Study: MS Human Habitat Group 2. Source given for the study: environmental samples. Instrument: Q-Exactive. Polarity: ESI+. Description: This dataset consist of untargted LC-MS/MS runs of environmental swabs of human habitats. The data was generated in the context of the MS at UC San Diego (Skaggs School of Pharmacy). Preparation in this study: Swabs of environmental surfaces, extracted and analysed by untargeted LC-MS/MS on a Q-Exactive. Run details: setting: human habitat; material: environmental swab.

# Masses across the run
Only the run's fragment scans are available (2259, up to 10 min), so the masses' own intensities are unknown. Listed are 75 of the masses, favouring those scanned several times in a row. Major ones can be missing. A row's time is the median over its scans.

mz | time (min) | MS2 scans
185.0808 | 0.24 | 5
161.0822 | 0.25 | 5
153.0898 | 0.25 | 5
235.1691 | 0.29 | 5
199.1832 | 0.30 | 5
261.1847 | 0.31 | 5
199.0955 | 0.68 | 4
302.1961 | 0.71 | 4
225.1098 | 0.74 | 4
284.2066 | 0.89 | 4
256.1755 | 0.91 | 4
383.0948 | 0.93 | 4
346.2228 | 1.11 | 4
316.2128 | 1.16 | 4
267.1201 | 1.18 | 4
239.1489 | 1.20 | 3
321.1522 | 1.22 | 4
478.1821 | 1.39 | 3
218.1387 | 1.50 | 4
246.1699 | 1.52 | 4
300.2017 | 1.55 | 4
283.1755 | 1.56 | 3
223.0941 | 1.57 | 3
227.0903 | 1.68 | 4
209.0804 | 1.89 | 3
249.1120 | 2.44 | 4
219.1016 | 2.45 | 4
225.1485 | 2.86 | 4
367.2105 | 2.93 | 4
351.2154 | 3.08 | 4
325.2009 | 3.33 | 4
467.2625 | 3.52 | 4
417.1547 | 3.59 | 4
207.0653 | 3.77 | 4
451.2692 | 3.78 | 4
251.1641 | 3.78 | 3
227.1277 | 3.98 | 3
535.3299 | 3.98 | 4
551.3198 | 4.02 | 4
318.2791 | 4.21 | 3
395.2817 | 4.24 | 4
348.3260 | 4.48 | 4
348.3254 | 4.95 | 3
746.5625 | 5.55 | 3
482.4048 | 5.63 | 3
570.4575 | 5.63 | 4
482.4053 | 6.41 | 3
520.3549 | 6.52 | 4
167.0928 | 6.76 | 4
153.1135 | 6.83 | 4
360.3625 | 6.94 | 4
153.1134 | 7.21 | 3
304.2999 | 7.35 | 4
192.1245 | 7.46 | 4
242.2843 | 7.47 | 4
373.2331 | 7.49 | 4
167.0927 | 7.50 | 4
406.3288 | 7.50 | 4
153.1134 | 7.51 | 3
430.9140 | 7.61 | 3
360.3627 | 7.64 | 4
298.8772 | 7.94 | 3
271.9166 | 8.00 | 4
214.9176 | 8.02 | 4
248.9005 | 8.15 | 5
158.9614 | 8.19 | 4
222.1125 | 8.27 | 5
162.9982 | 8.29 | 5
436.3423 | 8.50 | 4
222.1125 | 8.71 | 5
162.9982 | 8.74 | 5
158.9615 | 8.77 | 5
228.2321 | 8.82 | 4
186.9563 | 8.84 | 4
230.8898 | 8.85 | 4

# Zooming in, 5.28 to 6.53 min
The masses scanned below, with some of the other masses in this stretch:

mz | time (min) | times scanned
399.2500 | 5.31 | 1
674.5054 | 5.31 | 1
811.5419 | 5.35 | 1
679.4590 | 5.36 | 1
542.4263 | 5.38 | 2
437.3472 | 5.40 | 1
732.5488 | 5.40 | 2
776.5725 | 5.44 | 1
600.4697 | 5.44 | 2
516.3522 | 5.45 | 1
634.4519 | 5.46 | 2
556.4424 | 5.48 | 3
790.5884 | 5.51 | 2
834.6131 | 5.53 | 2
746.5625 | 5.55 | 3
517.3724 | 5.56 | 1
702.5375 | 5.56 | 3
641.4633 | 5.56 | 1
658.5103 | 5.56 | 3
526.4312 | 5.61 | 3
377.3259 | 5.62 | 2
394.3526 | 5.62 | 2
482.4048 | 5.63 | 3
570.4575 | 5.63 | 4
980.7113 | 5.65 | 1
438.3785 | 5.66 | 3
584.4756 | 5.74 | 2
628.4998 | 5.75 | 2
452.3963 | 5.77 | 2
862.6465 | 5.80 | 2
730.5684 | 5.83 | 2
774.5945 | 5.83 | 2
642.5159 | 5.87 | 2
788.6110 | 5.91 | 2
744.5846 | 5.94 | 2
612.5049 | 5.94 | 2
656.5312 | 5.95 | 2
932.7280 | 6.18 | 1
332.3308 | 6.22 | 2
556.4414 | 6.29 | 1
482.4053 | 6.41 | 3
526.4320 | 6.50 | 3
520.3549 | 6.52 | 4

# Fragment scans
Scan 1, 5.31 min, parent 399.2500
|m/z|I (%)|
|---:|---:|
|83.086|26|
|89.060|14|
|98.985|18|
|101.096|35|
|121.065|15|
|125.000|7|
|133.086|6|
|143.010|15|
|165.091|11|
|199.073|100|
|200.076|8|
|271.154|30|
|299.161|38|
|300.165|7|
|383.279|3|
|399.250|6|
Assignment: Formula C18H39O7P, ion [M+H]+. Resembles Tri(butoxyethyl)phosphate (CCCCOCCOP(=O)(OCCOCCCC)OCCOCCCC) but not peak for peak; possibly an isomer. (Organic acids and derivatives / Organic phosphoric acids and derivatives)

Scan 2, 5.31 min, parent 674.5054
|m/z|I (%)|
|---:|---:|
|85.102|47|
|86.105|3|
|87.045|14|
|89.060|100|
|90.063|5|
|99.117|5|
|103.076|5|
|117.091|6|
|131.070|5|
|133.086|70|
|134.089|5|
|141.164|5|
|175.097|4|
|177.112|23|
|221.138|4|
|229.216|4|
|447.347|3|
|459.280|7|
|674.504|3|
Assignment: [M+NH4]+ of C33H68O12; a weak lead is CCCCCCCCCCCOCCOCCOCCOCCOCCOCCOCCOCCOCCOCCOCCO or something close to it. Estimated probability 0.60. Likely class: Organooxygen compounds.

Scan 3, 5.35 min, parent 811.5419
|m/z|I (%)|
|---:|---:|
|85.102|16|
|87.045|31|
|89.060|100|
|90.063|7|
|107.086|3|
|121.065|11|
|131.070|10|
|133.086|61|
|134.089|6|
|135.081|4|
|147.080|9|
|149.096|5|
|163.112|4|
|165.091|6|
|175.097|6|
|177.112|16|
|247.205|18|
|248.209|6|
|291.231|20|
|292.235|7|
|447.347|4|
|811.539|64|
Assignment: Ion formula probably C39H80NaO15+. Estimated probability 0.67. Likely class: Organooxygen compounds. This ion alone may not settle the call.

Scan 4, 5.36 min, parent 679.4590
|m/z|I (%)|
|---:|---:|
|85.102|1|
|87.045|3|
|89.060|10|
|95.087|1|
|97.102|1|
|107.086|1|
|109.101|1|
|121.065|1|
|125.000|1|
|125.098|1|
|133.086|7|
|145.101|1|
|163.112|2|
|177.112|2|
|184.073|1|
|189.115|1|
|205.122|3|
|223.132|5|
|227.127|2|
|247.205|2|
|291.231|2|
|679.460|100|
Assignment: Elutes with scan 2, and together they fit one molecule, C33H68O12, as [M+NH4]+ there and [M+Na]+ here. [M+Na]+ of C33H68O12; a weak lead is CCCCCCCCCCCOCCOCCOCCOCCOCCOCCOCCOCCOCCOCCOCCO or something close to it. Estimated probability 0.54. Likely class: Organooxygen compounds. This ion alone may not settle the call.

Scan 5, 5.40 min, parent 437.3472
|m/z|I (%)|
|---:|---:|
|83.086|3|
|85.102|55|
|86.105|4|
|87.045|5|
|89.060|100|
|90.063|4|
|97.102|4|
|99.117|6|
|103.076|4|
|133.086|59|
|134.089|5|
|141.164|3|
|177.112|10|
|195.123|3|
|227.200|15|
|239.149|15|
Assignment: [M+H]+ of C23H48O7; a weak lead is CCCCCCCCCCCOCCOCCOCCOCCOCCOCCO or something close to it. Estimated probability 0.56. Likely class: Organooxygen compounds.

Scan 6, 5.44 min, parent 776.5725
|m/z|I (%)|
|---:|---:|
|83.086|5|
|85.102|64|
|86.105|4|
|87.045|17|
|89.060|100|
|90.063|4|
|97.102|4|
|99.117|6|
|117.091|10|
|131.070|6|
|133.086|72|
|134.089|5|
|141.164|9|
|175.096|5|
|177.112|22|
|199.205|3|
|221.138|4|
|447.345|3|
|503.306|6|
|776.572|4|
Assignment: Likely formula C38H78O14 ([M+NH4]+, ion C38H82NO14+). Estimated probability 0.89. Likely class: Organooxygen compounds.

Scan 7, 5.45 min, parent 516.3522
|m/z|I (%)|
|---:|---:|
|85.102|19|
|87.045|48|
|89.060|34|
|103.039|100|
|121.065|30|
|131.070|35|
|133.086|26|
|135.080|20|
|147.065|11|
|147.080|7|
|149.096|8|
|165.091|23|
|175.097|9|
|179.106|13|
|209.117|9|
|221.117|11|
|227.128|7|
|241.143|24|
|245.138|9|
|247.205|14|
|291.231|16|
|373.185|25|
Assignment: [M+NH4]+ of C27H46O8; a weak lead is CCCCCCCCCc1ccc(OCCOCCOCCOCCOCCOCC(=O)O)cc1 or something close to it. Estimated probability 0.52.
Candidates for C27H46O8 [M+NH4]+, with the chance of each:
  CCCCCCCCCc1ccc(OCCOCCOCCOCCOCCOCC(=O)O)cc1, p=0.42
  CCC(C)CCC(CC)c1ccc(OCCOCCOCCOCCOCCOCC(=O)O)cc1, p=0.08
  something else, p=0.50

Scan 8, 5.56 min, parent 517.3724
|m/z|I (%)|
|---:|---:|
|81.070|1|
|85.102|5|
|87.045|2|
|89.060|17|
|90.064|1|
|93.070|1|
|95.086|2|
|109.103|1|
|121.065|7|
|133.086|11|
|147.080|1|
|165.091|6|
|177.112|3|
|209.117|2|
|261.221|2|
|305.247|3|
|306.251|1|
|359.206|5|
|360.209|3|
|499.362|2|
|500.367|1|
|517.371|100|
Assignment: Losses from the precursor: H2O to 499.362. Likely formula C26H54O8 ([M+Na]+, ion C26H54NaO8+). Estimated probability 0.83. Likely class: Organooxygen compounds. This ion alone may not settle the call.

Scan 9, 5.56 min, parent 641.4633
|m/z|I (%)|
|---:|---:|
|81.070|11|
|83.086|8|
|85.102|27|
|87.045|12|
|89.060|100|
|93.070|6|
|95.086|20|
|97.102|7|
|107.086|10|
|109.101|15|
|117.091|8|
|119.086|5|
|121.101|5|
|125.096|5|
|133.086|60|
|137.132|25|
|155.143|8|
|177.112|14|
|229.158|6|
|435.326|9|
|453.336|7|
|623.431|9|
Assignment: Small ions: 137.132 C10H17+, 109.101 C8H13+, 95.086 C7H11+, 89.060 C4H9O2+, 85.102 C6H13+. Formula: undetermined. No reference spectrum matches.

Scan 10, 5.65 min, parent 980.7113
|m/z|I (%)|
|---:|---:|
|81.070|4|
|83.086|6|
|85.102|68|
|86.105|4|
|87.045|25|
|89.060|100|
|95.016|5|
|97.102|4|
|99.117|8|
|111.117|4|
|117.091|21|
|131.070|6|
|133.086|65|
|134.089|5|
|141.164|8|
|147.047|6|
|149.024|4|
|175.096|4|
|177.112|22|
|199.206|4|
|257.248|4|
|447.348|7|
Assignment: Likely formula C48H98O18 ([M+NH4]+, ion C48H102NO18+). Estimated probability 0.79. Likely class: Organooxygen compounds.
Candidates for C48H98O18 [M+NH4]+, with the chance of each:
  CCCCCCCCCCOCC(C)OCC(C)OCC(C)OCC(C)OCCOCCOCCOCCOCCOCCOCCOCCOCCOCCOCCOCCOCCO (in silico), p=0.12
  something else, p=0.88

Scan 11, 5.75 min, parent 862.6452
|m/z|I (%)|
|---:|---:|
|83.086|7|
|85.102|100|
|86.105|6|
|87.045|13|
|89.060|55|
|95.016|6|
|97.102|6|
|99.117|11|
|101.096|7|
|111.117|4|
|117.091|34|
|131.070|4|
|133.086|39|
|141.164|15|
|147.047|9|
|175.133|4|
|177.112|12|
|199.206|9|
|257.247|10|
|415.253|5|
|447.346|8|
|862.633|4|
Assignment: Likely formula C43H88O15 ([M+NH4]+, ion C43H92NO15+). Estimated probability 0.70. Likely class: Organooxygen compounds.
Candidates for C43H88O15 [M+NH4]+, with the chance of each:
  CCCCCCCCCCOCC(C)OCC(C)OCC(C)OCC(C)OCC(C)OCCOCCOCCOCCOCCOCCOCCOCCOCCO (in silico), p=0.22
  something else, p=0.78

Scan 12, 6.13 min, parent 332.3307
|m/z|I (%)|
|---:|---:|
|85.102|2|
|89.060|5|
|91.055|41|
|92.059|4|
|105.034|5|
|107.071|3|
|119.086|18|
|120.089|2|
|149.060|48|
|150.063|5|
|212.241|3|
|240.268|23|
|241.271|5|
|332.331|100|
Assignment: The ion is C23H42N+. Estimated probability 1.00. Likely class: Benzene and substituted derivatives.

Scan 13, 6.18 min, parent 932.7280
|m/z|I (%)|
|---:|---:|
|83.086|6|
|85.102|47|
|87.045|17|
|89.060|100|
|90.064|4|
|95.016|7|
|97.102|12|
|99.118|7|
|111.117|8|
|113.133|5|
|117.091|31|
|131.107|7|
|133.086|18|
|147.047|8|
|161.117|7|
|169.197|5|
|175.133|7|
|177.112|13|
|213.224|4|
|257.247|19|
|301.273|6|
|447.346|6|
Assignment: Ion formula probably C48H102NO15+. Estimated probability 0.72.

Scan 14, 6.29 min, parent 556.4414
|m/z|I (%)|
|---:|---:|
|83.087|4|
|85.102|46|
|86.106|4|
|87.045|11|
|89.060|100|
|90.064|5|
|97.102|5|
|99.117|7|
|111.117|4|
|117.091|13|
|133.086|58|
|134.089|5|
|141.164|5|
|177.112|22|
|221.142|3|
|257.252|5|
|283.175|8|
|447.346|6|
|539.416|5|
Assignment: [M+NH4]+ of C28H58O9; a weak lead is Octaethylene glycol monododecyl ether, CCCCCCCCCCCCOCCOCCOCCOCCOCCOCCOCCOCCO or something close to it. Estimated probability 0.53. Likely class: Organooxygen compounds.
Candidates for C28H58O9 [M+NH4]+, with the chance of each:
  Octaethylene glycol monododecyl ether, CCCCCCCCCCCCOCCOCCOCCOCCOCCOCCOCCOCCO, p=0.35
  something else, p=0.65

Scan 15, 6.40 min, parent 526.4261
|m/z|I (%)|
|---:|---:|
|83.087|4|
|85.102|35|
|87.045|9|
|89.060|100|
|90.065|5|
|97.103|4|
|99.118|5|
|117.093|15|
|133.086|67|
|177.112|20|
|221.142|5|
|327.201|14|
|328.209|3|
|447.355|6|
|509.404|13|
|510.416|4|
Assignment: Small ions: 89.060 C4H9O2+, 87.045 C4H7O2+, 85.102 C6H13+. Formula: undetermined. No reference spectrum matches.

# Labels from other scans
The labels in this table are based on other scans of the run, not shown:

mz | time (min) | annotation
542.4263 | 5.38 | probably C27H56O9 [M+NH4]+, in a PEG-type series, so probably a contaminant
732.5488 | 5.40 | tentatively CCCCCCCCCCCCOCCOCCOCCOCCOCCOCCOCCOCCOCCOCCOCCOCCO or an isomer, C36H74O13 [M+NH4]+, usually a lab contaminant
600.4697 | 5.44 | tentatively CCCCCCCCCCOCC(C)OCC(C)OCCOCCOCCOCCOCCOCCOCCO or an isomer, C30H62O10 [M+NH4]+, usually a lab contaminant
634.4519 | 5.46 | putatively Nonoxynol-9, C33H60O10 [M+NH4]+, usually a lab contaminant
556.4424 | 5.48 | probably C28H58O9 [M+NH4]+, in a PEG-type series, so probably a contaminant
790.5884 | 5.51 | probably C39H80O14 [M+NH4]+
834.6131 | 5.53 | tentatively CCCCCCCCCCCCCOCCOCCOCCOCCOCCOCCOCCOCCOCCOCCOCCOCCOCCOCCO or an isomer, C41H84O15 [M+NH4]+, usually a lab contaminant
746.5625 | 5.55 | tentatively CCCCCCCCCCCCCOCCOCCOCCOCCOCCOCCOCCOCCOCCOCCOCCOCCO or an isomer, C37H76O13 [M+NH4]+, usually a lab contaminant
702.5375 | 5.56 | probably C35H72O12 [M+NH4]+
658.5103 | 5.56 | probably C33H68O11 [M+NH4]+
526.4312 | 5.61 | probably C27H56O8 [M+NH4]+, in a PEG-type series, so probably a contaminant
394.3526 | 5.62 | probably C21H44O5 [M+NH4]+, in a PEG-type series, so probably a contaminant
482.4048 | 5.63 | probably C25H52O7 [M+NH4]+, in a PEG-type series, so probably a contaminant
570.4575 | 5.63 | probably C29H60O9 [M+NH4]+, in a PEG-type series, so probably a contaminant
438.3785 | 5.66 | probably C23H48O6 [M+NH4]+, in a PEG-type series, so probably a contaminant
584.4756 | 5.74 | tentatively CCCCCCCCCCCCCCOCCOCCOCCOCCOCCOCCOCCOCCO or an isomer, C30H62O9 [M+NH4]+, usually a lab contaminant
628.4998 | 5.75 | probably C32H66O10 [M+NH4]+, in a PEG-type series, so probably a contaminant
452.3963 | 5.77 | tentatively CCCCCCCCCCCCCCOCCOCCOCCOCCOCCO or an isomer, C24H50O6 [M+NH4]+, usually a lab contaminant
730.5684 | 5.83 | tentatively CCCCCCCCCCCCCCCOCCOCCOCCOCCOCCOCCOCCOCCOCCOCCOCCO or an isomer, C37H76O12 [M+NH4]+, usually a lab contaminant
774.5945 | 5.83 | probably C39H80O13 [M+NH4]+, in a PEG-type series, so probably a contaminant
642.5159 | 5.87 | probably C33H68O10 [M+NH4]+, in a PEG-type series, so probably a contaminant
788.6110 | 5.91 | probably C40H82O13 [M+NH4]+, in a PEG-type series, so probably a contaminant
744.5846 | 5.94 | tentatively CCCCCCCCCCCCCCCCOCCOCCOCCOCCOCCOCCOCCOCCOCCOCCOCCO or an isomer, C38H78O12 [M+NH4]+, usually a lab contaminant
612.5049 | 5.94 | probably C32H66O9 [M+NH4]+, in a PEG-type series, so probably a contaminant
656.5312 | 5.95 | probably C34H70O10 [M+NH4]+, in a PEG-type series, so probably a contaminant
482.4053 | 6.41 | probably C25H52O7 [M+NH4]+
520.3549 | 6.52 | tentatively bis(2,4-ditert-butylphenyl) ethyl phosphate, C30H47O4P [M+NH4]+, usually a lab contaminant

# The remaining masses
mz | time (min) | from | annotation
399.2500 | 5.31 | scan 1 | tentatively Tri(butoxyethyl)phosphate or an isomer, C18H39O7P [M+H]+, usually a lab contaminant
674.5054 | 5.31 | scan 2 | tentatively CCCCCCCCCCCOCCOCCOCCOCCOCCOCCOCCOCCOCCOCCOCCO or an isomer, C33H68O12 [M+NH4]+, usually a lab contaminant
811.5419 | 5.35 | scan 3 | tentatively C39H80NaO15+
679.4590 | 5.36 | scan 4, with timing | probably [M+Na]+ of the molecule that gives 674.5054 (C33H68O12), usually a lab contaminant
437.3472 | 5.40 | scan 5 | tentatively CCCCCCCCCCCOCCOCCOCCOCCOCCOCCO or an isomer, C23H48O7 [M+H]+, usually a lab contaminant
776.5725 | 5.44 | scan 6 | probably C38H78O14 [M+NH4]+, in a PEG-type series, so probably a contaminant
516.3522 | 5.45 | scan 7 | tentatively CCCCCCCCCc1ccc(OCCOCCOCCOCCOCCOCC(=O)O)cc1 or an isomer, C27H46O8 [M+NH4]+, usually a lab contaminant
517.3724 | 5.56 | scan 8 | probably C26H54O8 [M+Na]+
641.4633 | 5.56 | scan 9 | unknown
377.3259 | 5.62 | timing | probably [M+H]+ of the molecule that gives 394.3526 (C21H44O5), in a PEG-type series, so probably a contaminant
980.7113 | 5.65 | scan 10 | probably C48H98O18 [M+NH4]+
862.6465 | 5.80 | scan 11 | probably C43H88O15 [M+NH4]+, in a PEG-type series, so probably a contaminant
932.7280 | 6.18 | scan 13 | tentatively C48H102NO15+
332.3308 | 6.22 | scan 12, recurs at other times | C23H42N+ (perhaps background, or a peak's tail)
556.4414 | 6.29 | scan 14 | tentatively Octaethylene glycol monododecyl ether or an isomer, C28H58O9 [M+NH4]+, usually a lab contaminant
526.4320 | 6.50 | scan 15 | unknown

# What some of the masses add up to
- At 5.31 min, 2 masses probably come from one molecule, tentatively CCCCCCCCCCCOCCOCCOCCOCCOCCOCCOCCOCCOCCOCCOCCO or an isomer (C33H68O12), usually a lab contaminant: 674.5054 [M+NH4]+ and 679.4590 [M+Na]+.
- At 5.62 min, 2 masses probably come from one molecule, C21H44O5, in a PEG-type series, so probably a contaminant: 394.3526 [M+NH4]+ and 377.3259 [M+H]+.